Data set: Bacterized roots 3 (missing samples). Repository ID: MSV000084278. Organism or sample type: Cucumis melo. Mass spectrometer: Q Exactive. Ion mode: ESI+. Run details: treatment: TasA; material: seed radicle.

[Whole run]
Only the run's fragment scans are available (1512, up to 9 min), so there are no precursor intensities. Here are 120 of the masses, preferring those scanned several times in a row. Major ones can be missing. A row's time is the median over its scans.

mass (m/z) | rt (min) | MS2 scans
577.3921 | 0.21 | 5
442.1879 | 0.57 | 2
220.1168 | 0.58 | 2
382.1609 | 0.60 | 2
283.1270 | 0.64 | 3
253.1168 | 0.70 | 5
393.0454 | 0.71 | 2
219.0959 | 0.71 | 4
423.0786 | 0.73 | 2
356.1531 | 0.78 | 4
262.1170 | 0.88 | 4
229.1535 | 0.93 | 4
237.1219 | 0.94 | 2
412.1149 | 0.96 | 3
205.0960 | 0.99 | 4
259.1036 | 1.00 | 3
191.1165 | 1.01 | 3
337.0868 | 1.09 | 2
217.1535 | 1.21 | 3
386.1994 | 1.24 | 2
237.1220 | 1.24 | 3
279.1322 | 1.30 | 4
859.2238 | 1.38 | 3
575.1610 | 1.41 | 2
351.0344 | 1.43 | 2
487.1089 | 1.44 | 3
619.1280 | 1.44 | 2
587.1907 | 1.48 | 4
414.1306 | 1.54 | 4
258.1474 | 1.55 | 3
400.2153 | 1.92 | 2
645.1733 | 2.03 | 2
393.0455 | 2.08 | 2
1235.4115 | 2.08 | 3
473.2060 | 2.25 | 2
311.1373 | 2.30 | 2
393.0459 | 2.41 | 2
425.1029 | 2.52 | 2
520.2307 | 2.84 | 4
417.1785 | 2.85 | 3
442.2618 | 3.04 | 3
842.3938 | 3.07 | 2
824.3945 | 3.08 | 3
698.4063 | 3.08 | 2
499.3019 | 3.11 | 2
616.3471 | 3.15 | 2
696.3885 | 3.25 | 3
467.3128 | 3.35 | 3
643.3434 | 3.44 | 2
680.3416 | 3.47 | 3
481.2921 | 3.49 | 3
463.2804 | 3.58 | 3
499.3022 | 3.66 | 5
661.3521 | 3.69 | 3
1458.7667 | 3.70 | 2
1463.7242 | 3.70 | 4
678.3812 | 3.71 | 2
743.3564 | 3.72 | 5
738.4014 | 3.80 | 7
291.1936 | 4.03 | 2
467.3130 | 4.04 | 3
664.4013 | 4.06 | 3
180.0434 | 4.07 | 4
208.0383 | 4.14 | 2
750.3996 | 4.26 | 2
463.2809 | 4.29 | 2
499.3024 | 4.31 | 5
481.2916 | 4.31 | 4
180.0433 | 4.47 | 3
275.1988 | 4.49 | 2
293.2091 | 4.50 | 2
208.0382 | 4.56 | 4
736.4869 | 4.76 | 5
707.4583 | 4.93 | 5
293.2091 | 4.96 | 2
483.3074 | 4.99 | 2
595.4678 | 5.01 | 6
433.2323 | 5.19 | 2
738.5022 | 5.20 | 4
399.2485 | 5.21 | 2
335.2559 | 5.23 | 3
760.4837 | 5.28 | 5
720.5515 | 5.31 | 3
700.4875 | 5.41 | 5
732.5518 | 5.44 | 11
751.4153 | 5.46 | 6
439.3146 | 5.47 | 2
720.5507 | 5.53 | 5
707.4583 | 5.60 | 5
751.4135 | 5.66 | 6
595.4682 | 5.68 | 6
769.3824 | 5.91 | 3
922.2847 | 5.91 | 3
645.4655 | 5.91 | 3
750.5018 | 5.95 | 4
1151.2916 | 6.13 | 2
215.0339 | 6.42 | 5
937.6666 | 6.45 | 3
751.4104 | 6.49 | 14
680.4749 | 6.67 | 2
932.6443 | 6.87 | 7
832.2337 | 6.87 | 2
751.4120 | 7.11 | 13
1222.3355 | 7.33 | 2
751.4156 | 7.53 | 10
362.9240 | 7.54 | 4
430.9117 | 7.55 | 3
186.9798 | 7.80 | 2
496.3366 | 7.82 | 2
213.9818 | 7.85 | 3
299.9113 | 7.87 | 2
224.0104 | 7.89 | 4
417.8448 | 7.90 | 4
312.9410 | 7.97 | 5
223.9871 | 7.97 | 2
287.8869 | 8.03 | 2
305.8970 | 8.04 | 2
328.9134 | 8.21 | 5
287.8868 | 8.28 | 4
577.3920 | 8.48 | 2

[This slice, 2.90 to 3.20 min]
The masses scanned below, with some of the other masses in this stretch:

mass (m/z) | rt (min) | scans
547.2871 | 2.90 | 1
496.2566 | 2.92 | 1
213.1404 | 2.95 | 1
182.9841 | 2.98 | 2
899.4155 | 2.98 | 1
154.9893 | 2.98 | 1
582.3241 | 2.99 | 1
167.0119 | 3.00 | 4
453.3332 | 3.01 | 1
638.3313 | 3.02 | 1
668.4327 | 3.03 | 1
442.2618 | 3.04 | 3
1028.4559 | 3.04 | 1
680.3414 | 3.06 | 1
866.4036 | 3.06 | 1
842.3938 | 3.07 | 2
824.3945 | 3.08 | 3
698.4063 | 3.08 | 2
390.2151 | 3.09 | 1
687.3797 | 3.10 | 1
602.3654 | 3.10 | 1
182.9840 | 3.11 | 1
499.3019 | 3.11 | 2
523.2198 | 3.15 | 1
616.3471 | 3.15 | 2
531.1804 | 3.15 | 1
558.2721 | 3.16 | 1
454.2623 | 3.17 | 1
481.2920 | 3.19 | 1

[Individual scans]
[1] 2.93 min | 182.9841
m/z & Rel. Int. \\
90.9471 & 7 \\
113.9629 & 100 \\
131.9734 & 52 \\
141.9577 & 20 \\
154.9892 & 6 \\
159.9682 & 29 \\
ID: Likely inorganic or metal-containing ion.

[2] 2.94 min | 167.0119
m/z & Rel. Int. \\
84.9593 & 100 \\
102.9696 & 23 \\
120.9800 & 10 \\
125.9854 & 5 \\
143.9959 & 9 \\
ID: Likely inorganic or metal-containing ion.

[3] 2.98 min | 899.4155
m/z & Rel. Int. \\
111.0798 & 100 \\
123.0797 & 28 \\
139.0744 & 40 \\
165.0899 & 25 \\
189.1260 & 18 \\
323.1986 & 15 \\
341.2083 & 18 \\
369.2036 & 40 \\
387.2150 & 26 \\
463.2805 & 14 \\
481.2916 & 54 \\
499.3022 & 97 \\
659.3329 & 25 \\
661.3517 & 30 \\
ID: Fragments with one fitting formula: 123.0797 C8H11O+, 111.0798 C7H11O+. Formula: undetermined. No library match.

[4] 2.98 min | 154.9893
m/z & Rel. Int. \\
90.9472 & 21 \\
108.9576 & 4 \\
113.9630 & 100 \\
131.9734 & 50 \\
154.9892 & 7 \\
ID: Likely inorganic or metal-containing ion.

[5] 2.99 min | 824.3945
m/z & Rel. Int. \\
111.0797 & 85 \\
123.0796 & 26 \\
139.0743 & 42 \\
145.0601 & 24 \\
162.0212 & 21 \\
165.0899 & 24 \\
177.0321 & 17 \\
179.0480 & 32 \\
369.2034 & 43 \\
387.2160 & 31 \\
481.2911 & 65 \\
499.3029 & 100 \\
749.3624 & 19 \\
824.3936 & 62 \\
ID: Ion formula probably C40H62N3O13S+.
Fragment ions:
111.0797 C7H11O+
123.0796 C8H11O+
139.0743 C8H11O2+
145.0601 C5H9N2O3+
162.0212 C5H8NO3S+
165.0899 C10H13O2+
749.3624 C38H57N2O11S+ (C2H5NO2 lost)
824.3936 C40H62N3O13S+ (precursor)

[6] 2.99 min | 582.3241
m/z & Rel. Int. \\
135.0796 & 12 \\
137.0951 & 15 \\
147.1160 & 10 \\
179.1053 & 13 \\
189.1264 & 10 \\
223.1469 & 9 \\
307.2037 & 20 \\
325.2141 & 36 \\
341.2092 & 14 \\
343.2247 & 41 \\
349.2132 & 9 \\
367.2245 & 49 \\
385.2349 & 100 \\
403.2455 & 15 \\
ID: [M+NH4]+ of C30H44O10; a weak lead is CC(=O)C1C(O)CC2(C)C3CC=C4C(CC(OC5OC(CO)C(O)C(O)C5O)C(=O)C4(C)C)C3(C)C(=O)CC12C or something close to it. Likely class: Steroids and steroid derivatives.
Fragment ions:
135.0796 C9H11O+
137.0951 C9H13O+
147.1160 C11H15+
179.1053 C11H15O2+
189.1264 C13H17O+
223.1469 C17H19+
307.2037 C22H27O+
325.2141 C22H29O2+
341.2092 C22H29O3+
343.2247 C22H31O3+
385.2349 C24H33O4+
403.2455 C24H35O5+
Possible structures for C30H44O10 [M+NH4]+ (probability):
0.39 CC(=O)C1C(O)CC2(C)C3CC=C4C(CC(OC5OC(CO)C(O)C(O)C5O)C(=O)C4(C)C)C3(C)C(=O)CC12C
0.61 other

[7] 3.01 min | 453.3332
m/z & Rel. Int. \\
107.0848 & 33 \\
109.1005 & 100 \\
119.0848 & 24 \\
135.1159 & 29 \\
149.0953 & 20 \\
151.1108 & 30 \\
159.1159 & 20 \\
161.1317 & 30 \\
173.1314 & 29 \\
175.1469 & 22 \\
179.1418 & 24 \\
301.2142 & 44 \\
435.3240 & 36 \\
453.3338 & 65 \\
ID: The ion is C30H45O3+.
Fragment ions:
107.0848 C8H11+
109.1005 C8H13+
119.0848 C9H11+
135.1159 C10H15+
149.0953 C10H13O+
151.1108 C10H15O+
159.1159 C12H15+
161.1317 C12H17+
173.1314 C13H17+
175.1469 C13H19+
179.1418 C12H19O+
301.2142 C20H29O2+
435.3240 C30H43O2+ (H2O lost)
453.3338 C30H45O3+ (precursor)

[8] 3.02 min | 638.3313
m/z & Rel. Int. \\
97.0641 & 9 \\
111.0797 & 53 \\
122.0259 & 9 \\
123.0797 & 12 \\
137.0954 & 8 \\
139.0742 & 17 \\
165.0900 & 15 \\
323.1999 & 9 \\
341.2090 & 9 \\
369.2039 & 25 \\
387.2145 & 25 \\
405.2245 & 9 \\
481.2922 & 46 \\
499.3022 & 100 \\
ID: Ion formula probably C33H52NO9S+.
Fragment ions:
97.0641 C6H9O+
111.0797 C7H11O+
122.0259 C3H8NO2S+
123.0797 C8H11O+
137.0954 C9H13O+
139.0742 C8H11O2+
165.0900 C10H13O2+
341.2090 C22H29O3+
369.2039 C23H29O4+
387.2145 C23H31O5+
405.2245 C23H33O6+
481.2922 C30H41O5+
499.3022 C30H43O6+

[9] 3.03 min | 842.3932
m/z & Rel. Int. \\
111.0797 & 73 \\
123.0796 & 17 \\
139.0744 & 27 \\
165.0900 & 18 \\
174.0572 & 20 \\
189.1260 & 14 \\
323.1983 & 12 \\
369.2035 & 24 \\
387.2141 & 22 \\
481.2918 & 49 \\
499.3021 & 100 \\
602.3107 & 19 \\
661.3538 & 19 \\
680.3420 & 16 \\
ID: Ion formula probably C41H64NO15S+.
Fragment ions:
111.0797 C7H11O+
123.0796 C8H11O+
139.0744 C8H11O2+
165.0900 C10H13O2+
174.0572 C7H12NO2S+
189.1260 C13H17O+
323.1983 C22H27O2+
369.2035 C23H29O4+
387.2141 C23H31O5+
481.2918 C30H41O5+
499.3021 C30H43O6+
602.3107 C33H48NO7S+
680.3420 C35H54NO10S+

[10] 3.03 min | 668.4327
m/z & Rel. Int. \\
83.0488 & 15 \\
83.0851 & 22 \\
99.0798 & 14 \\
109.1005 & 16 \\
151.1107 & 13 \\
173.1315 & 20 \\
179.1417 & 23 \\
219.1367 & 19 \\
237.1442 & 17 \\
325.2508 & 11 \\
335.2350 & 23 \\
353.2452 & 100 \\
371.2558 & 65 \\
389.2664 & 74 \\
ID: Ion C36H62NO10+, likely [M+NH4]+ of C36H58O10; structure open. Likely class: Steroids and steroid derivatives.
Fragment ions:
83.0488 C5H7O+
83.0851 C6H11+
99.0798 C6H11O+
109.1005 C8H13+
151.1107 C10H15O+
173.1315 C13H17+
179.1417 C12H19O+
219.1367 C14H19O2+
325.2508 C23H33O+
335.2350 C24H31O+
353.2452 C24H33O2+
371.2558 C24H35O3+
389.2664 C24H37O4+

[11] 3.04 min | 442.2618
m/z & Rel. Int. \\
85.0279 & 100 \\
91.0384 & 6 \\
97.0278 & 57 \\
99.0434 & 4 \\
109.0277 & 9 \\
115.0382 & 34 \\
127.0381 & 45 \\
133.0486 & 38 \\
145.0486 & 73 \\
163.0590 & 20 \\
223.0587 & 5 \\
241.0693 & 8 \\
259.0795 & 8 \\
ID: Level 2: 2-octoxy-6-[[(2S,3R,4S,5R)-3,4,5-trihydroxyoxan-2-yl]oxymethyl]oxane-3,4,5-triol | C19H36O10 | [M+NH4]+ | CCCCCCCCOC1OC(COC2OCC(O)C(O)C2O)C(O)C(O)C1O A positional isomer or stereoisomer could give the same spectrum. (Lipids and lipid-like molecules / Fatty Acyls).
Fragment ions:
85.0279 C4H5O2+
91.0384 C3H7O3+
97.0278 C5H5O2+
99.0434 C5H7O2+
109.0277 C6H5O2+
115.0382 C5H7O3+
127.0381 C6H7O3+
133.0486 C5H9O4+
145.0486 C6H9O4+
163.0590 C6H11O5+
223.0587 C11H11O5+
241.0693 C11H13O6+

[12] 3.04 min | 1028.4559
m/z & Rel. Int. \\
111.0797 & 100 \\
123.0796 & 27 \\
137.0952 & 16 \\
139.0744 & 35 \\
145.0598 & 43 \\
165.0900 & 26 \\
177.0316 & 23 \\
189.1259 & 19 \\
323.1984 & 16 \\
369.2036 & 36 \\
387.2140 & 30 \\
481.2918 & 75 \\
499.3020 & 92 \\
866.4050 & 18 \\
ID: Ion C48H74N3O19S+, likely [M+H]+ of C48H73N3O19S; structure open.
Fragment ions:
111.0797 C7H11O+
123.0796 C8H11O+
137.0952 C9H13O+
139.0744 C8H11O2+
145.0598 C5H9N2O3+
165.0900 C10H13O2+
189.1259 C13H17O+
866.4050 C42H64N3O14S+

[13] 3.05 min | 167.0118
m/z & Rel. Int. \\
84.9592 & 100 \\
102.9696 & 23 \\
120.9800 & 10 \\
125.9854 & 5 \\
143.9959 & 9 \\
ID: Likely inorganic or metal-containing ion.

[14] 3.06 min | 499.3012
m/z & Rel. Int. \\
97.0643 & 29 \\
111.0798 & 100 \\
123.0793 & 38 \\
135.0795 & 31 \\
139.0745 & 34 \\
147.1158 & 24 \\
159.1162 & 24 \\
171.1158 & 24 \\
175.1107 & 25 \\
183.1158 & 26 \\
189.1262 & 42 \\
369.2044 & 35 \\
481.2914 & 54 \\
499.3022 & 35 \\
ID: The ion is C30H43O6+.
Fragment ions:
97.0643 C6H9O+
111.0798 C7H11O+
123.0793 C8H11O+
135.0795 C9H11O+
139.0745 C8H11O2+
147.1158 C11H15+
159.1162 C12H15+
171.1158 C13H15+
175.1107 C12H15O+
183.1158 C14H15+
189.1262 C13H17O+
369.2044 C23H29O4+
481.2914 C30H41O5+ (H2O lost)
499.3022 C30H43O6+ (precursor)

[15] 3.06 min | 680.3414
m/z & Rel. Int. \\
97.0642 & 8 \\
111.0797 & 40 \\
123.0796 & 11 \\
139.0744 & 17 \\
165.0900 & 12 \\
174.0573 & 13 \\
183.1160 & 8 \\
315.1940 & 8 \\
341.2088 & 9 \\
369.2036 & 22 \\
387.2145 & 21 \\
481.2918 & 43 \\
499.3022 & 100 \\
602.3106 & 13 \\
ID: Fragments with one fitting formula: 123.0796 C8H11O+, 111.0797 C7H11O+, 97.0642 C6H9O+. Candidate ion formulas, none certain: C35H54NO10S+, score 0.11. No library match.

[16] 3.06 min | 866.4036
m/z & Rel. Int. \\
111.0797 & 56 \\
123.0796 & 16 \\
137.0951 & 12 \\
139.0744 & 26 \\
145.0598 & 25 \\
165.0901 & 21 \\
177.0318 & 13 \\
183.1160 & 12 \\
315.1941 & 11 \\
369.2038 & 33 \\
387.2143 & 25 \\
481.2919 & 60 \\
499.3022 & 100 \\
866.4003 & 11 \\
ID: Ion formula probably C42H64N3O14S+.
Fragment ions:
111.0797 C7H11O+
123.0796 C8H11O+
137.0951 C9H13O+
139.0744 C8H11O2+
145.0598 C5H9N2O3+
165.0901 C10H13O2+
183.1160 C14H15+
315.1941 C20H27O3+
866.4003 C42H64N3O14S+ (precursor)
Possible structures for C42H63N3O14S [M+H]+ (probability):
0.15 CC(=O)OC(C)(C)C(CC(=O)C(C)(O)C1C(O)CC2(C)C3CC=C4C(CC(O)C(=O)C4(C)C)C3(C)C(=O)CC12C)SCC(NC(=O)CCC(N)C(=O)O)C(=O)NCC(=O)O (in silico)
0.85 other

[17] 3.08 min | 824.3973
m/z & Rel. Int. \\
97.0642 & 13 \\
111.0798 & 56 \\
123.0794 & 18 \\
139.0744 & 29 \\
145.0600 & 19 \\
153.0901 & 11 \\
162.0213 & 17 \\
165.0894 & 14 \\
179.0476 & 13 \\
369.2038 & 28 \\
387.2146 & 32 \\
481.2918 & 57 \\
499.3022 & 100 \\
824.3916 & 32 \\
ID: Ion formula probably C40H62N3O13S+.
Fragment ions:
97.0642 C6H9O+
111.0798 C7H11O+
123.0794 C8H11O+
139.0744 C8H11O2+
145.0600 C5H9N2O3+
153.0901 C9H13O2+
162.0213 C5H8NO3S+
165.0894 C10H13O2+
824.3916 C40H62N3O13S+ (precursor)

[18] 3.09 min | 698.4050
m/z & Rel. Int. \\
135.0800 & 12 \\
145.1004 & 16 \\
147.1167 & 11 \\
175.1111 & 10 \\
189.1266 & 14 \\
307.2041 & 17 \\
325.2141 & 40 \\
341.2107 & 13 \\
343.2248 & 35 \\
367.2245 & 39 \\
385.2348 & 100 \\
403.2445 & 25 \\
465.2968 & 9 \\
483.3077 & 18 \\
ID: Ion C36H60NO12+, likely [M+NH4]+ of C36H56O12; structure open. Likely class: Steroids and steroid derivatives.
Fragment ions:
135.0800 C9H11O+
145.1004 C11H13+
147.1167 C11H15+
175.1111 C12H15O+
189.1266 C13H17O+
307.2041 C22H27O+
325.2141 C22H29O2+
341.2107 C25H27N+•
343.2248 C22H31O3+
367.2245 C24H31O3+
385.2348 C24H33O4+
403.2445 C24H35O5+
Possible structures for C36H56O12 [M+NH4]+ (probability):
0.11 CC(C)(O)C=CC(O)C(C)(O)C1C(O)CC2(C)C3CC=C4C(CC(OC5OC(CO)C(O)C(O)C5O)C(=O)C4(C)C)C3(C)C(=O)CC12C (in silico)
0.06 CC1(C)C(=O)C(OC2OC(CO)C(O)C(O)C2O)CC2C1=CCC1C2(C)C(=O)CC2(C)C(C3(C)OC(C(C)(C)O)CC3O)C(O)CC12C
0.04 CC(=CC1CC(C)(O)C2C(CC3(C)C4C(O)C=C5C(CC(OC6OC(CO)C(O)C(O)C6O)C(O)C5(C)C)C4(C)C(=O)CC23C)O1)CO
0.79 other

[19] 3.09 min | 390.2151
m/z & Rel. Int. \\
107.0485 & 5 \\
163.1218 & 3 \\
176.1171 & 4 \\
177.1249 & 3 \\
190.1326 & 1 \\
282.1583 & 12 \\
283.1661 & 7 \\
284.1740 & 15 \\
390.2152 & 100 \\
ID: Ion C24H28N3O2+, likely [M+H]+ of C24H27N3O2; structure open.
Fragment ions:
107.0485 C7H7O+
163.1218 C10H15N2+
176.1171 C10H14N3+
177.1249 C10H15N3+•
190.1326 C11H16N3+
282.1583 C17H20N3O+
283.1661 C17H21N3O+•
284.1740 C17H22N3O+
390.2152 C24H28N3O2+ (precursor)

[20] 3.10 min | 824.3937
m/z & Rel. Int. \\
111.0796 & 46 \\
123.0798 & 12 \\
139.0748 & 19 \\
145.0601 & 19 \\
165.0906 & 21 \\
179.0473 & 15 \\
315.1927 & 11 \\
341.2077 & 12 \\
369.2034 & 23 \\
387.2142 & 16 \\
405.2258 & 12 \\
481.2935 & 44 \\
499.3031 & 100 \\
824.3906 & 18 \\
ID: Ion formula probably C40H62N3O13S+.
Fragment ions:
111.0796 C7H11O+
123.0798 C8H11O+
139.0748 C8H11O2+
145.0601 C5H9N2O3+
165.0906 C10H13O2+
315.1927 C20H27O3+
341.2077 C14H33N2O5S+
405.2258 C23H33O6+
824.3906 C40H62N3O13S+ (precursor)

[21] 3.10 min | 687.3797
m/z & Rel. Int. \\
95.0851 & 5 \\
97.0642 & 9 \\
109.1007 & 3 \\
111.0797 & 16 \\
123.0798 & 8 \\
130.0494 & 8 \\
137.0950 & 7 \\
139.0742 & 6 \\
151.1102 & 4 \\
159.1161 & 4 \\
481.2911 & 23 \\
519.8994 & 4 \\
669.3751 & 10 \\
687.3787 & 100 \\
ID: Ion formula probably C37H55N2O10+. A better scan would help confirm this.
Fragment ions:
95.0851 C7H11+
97.0642 C6H9O+
109.1007 C8H13+
111.0797 C7H11O+
123.0798 C8H11O+
130.0494 C5H8NO3+
137.0950 C9H13O+
139.0742 C8H11O2+
151.1102 C10H15O+
159.1161 C12H15+
481.2911 C30H41O5+
687.3787 C37H55N2O10+ (precursor)

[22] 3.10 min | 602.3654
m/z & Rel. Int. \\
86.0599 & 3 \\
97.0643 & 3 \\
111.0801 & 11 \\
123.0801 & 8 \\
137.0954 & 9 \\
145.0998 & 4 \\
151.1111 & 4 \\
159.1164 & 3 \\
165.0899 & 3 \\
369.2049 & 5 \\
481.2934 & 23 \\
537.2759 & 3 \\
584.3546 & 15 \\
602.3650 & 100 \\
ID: The ion is C34H52NO8+.
Fragment ions:
86.0599 C4H8NO+
97.0643 C6H9O+
111.0801 C7H11O+
123.0801 C8H11O+
137.0954 C9H13O+
145.0998 C11H13+
151.1111 C10H15O+
159.1164 C12H15+
165.0899 C10H13O2+
369.2049 C23H29O4+
481.2934 C30H41O5+
584.3546 C34H50NO7+ (H2O lost)
602.3650 C34H52NO8+ (precursor)

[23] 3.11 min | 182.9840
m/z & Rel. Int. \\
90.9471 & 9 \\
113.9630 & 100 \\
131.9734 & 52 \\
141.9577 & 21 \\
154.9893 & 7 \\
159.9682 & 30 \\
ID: Likely inorganic or metal-containing ion.

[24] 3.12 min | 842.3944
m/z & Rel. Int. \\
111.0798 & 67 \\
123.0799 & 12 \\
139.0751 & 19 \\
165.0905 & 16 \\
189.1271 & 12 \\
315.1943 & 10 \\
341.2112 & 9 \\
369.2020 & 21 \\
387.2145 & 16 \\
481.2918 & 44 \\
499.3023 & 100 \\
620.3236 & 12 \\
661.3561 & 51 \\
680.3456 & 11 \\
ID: Ion formula probably C41H64NO15S+.
Fragment ions:
111.0798 C7H11O+
123.0799 C8H11O+
139.0751 C8H11O2+
165.0905 C10H13O2+
189.1271 C13H17O+
315.1943 C20H27O3+
387.2145 C23H31O5+
481.2918 C30H41O5+
499.3023 C30H43O6+
620.3236 C29H50NO13+

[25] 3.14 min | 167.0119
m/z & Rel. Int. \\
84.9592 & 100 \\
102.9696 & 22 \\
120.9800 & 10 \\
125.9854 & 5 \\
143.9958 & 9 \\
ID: Likely inorganic or metal-containing ion.

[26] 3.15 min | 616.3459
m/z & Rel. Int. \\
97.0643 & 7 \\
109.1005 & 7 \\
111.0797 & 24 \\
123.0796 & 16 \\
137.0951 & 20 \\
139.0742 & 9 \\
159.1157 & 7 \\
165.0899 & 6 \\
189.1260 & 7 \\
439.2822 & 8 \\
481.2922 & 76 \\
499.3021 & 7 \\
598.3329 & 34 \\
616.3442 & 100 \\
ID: Candidate ion formulas, none certain: C34H50NO9+, score 0.64. Assuming C34H50NO9+: assigned product ions: 598.3329 C34H48NO8+, 499.3021 C30H43O6+, 481.2922 C30H41O5+, 439.2822 C28H39O4+, 189.1260 C13H17O+, 165.0899 C10H13O2+, 159.1157 C12H15+, 139.0742 C8H11O2+, 137.0951 C9H13O+, 123.0796 C8H11O+, 111.0797 C7H11O+, 109.1005 C8H13+, 97.0643 C6H9O+. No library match.

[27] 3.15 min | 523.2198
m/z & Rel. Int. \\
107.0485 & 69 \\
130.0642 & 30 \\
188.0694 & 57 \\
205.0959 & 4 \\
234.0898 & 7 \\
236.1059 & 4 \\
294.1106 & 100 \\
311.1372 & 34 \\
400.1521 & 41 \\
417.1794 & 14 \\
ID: Ion C32H31N2O5+, likely [M+H]+ of C32H30N2O5; structure open.
Fragment ions:
107.0485 C7H7O+
130.0642 C9H8N+
188.0694 C11H10NO2+
205.0959 C11H13N2O2+
234.0898 C16H12NO+
236.1059 C16H14NO+
294.1106 C18H16NO3+
311.1372 C18H19N2O3+
400.1521 C25H22NO4+
417.1794 C25H25N2O4+

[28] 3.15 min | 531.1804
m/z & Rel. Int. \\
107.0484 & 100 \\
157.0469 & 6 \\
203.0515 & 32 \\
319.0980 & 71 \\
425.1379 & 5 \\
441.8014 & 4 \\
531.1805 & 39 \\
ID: Ion C25H32NaO11+, likely [M+Na]+ of C25H32O11; structure open.
Fragment ions:
107.0484 C7H7O+
157.0469 C5H10NaO4+
203.0515 C6H12NaO6+
319.0980 C11H20NaO9+
425.1379 C18H26NaO10+
531.1805 C25H32NaO11+ (precursor)

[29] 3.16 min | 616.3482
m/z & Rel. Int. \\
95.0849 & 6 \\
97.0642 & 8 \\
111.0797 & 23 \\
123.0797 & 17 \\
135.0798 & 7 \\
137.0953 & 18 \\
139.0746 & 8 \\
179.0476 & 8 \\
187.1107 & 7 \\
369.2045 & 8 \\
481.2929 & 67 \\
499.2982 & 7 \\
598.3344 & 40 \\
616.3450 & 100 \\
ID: Fragments with one fitting formula: 139.0746 C8H11O2+, 137.0953 C9H13O+, 135.0798 C9H11O+, 123.0797 C8H11O+, 111.0797 C7H11O+, 97.0642 C6H9O+, 95.0849 C7H11+. Formula: undetermined. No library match.

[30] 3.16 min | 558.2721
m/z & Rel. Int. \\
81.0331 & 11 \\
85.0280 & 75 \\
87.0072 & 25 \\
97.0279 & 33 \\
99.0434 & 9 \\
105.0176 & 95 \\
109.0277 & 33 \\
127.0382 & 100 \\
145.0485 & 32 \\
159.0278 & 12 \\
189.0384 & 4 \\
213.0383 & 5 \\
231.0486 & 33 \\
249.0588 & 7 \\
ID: Ion C23H44NO14+, likely [M+NH4]+ of C23H40O14; structure open.
Fragment ions:
81.0331 C5H5O+
85.0280 C4H5O2+
87.0072 C3H3O3+
97.0279 C5H5O2+
99.0434 C5H7O2+
105.0176 C3H5O4+
109.0277 C6H5O2+
127.0382 C6H7O3+
145.0485 C6H9O4+
159.0278 C6H7O5+
189.0384 C7H9O6+
213.0383 C9H9O6+
231.0486 C9H11O7+
249.0588 C9H13O8+

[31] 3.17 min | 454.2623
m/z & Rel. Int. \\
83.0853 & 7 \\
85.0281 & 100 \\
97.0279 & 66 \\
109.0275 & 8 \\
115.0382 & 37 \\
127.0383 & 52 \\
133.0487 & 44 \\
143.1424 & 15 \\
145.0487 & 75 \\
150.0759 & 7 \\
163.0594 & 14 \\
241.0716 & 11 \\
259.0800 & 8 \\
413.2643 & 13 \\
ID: Ion C20H40NO10+, likely [M+NH4]+ of C20H36O10; structure open.
Fragment ions:
83.0853 C6H11+
85.0281 C4H5O2+
97.0279 C5H5O2+
109.0275 C6H5O2+
115.0382 C5H7O3+
127.0383 C6H7O3+
133.0487 C5H9O4+
143.1424 C9H19O+
145.0487 C6H9O4+
150.0759 C5H12NO4+
163.0594 C6H11O5+

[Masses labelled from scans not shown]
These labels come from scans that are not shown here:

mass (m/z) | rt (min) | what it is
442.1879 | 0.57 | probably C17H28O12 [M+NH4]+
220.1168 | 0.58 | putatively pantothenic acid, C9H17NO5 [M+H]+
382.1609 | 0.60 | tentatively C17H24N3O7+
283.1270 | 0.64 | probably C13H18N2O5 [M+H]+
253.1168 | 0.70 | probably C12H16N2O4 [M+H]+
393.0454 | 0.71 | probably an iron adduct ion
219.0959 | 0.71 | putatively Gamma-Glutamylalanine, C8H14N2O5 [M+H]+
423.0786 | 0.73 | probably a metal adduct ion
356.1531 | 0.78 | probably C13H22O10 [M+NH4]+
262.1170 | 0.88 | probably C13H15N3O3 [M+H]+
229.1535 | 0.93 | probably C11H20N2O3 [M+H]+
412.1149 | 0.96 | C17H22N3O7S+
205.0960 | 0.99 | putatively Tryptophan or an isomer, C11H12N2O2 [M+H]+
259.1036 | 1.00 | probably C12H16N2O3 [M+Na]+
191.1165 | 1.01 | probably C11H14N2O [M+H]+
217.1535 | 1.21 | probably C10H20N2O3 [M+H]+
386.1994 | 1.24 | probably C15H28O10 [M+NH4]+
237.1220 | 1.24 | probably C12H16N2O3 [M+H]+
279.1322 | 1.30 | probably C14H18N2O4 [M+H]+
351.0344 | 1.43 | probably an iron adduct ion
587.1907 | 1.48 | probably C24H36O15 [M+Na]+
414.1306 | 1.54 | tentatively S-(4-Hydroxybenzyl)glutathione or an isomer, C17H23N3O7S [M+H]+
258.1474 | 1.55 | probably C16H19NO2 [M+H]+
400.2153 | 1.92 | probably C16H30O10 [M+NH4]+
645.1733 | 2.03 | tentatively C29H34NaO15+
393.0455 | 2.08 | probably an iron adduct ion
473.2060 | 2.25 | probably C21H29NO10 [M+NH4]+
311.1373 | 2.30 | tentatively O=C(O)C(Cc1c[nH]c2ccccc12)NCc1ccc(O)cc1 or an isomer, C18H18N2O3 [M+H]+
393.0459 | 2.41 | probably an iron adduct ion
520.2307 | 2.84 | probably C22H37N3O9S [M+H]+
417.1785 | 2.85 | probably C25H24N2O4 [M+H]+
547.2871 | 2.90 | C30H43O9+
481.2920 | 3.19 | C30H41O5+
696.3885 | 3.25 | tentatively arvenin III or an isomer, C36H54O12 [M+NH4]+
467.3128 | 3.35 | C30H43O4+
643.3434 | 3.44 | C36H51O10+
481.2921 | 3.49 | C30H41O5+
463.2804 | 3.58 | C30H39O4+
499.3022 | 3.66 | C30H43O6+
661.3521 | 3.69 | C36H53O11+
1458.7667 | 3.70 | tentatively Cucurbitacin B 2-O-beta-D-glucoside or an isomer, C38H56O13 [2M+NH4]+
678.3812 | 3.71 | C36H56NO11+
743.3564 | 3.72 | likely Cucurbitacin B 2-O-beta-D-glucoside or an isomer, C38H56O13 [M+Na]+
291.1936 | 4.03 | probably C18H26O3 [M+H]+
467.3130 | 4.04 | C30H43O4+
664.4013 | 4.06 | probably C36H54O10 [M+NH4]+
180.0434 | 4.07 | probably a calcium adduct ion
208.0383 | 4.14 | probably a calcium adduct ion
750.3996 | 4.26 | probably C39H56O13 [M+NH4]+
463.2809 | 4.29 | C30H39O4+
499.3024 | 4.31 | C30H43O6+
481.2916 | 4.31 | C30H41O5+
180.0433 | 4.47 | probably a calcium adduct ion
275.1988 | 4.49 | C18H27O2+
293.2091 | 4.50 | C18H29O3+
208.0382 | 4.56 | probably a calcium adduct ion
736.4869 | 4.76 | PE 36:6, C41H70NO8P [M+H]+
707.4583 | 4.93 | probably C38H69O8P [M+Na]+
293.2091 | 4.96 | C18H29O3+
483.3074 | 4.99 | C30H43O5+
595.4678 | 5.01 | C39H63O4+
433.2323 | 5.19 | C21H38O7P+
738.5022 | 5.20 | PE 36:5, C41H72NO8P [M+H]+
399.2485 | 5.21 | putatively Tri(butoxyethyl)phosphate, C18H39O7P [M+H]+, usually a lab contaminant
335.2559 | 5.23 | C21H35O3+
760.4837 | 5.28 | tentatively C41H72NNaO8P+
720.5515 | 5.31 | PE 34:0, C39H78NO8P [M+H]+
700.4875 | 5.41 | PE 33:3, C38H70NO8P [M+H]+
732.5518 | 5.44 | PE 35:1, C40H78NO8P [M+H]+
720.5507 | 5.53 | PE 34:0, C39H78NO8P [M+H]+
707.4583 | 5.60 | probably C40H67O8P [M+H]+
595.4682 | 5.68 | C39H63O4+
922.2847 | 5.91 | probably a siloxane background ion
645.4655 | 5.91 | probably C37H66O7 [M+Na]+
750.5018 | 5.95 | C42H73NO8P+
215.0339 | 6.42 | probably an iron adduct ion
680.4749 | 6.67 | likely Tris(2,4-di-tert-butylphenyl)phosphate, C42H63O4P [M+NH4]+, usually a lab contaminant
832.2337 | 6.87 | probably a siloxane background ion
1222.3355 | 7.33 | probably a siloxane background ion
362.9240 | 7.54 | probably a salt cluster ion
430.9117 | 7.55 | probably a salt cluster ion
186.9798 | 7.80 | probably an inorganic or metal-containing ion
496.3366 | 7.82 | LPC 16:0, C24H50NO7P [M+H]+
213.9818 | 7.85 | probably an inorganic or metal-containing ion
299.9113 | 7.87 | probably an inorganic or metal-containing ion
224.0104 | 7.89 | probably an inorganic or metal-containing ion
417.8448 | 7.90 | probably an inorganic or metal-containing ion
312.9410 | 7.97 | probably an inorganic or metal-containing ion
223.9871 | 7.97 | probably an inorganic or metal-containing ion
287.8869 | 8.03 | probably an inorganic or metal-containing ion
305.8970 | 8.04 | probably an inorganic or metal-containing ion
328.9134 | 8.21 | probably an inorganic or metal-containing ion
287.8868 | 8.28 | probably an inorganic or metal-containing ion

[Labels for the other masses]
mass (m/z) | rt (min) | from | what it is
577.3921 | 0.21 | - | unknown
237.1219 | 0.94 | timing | probably [M+H]+ of the molecule that gives 259.1036 (C12H16N2O3)
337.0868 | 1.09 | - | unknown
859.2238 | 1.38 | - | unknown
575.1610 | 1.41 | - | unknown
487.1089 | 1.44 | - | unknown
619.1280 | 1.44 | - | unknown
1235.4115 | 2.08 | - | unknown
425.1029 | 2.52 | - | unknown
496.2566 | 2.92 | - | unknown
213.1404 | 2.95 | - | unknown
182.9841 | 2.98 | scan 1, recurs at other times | probably an inorganic or metal-containing ion (perhaps background, or a peak's tail)
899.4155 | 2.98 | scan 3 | unknown
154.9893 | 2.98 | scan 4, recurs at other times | probably an inorganic or metal-containing ion (perhaps background, or a peak's tail)
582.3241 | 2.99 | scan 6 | tentatively CC(=O)C1C(O)CC2(C)C3CC=C4C(CC(OC5OC(CO)C(O)C(O)C5O)C(=O)C4(C)C)C3(C)C(=O)CC12C or an isomer, C30H44O10 [M+NH4]+
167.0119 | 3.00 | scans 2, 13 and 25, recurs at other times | probably an inorganic or metal-containing ion (perhaps background, or a peak's tail)
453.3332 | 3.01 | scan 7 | C30H45O3+
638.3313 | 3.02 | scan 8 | tentatively C33H52NO9S+
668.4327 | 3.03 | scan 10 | probably C36H58O10 [M+NH4]+
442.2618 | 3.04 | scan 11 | putatively 2-octoxy-6-[[(2S,3R,4S,5R)-3,4,5-trihydroxyoxan-2-yl]oxymethyl]oxane-3,4,5-triol or an isomer, C19H36O10 [M+NH4]+
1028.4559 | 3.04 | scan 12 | probably C48H73N3O19S [M+H]+
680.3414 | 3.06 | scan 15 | unknown
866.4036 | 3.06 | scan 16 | tentatively C42H64N3O14S+
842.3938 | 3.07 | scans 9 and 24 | tentatively C41H64NO15S+
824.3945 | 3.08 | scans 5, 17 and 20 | tentatively C40H62N3O13S+
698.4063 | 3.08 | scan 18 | probably C36H56O12 [M+NH4]+
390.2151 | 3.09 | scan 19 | probably C24H27N3O2 [M+H]+
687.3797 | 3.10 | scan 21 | tentatively C37H55N2O10+
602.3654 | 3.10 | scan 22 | C34H52NO8+
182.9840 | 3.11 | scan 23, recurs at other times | probably an inorganic or metal-containing ion (perhaps background, or a peak's tail)
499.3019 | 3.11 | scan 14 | C30H43O6+
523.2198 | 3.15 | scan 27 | probably C32H30N2O5 [M+H]+
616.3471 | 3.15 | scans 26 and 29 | unknown
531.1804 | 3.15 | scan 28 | probably C25H32O11 [M+Na]+
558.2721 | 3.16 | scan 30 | probably C23H40O14 [M+NH4]+
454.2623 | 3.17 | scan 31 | probably C20H36O10 [M+NH4]+
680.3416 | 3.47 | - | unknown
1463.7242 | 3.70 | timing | probably [2M+Na]+ of the molecule that gives 743.3564 (likely Cucurbitacin B 2-O-beta-D-glucoside or an isomer)
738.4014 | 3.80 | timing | probably [M+NH4]+ of the molecule that gives 743.3564 (likely Cucurbitacin B 2-O-beta-D-glucoside or an isomer)
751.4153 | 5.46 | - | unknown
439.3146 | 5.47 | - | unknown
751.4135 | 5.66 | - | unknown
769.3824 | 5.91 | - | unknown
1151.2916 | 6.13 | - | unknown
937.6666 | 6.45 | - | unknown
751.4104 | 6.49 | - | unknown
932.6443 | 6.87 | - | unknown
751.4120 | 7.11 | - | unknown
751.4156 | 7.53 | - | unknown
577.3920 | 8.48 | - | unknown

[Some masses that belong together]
- At 1.00 min, 2 masses probably come from one molecule, C12H16N2O3: 259.1036 [M+Na]+ and 237.1219 [M+H]+.
- At 3.72 min, 3 masses probably come from one molecule, likely Cucurbitacin B 2-O-beta-D-glucoside or an isomer (C38H56O13): 743.3564 [M+Na]+, 738.4014 [M+NH4]+ and 1463.7242 [2M+Na]+.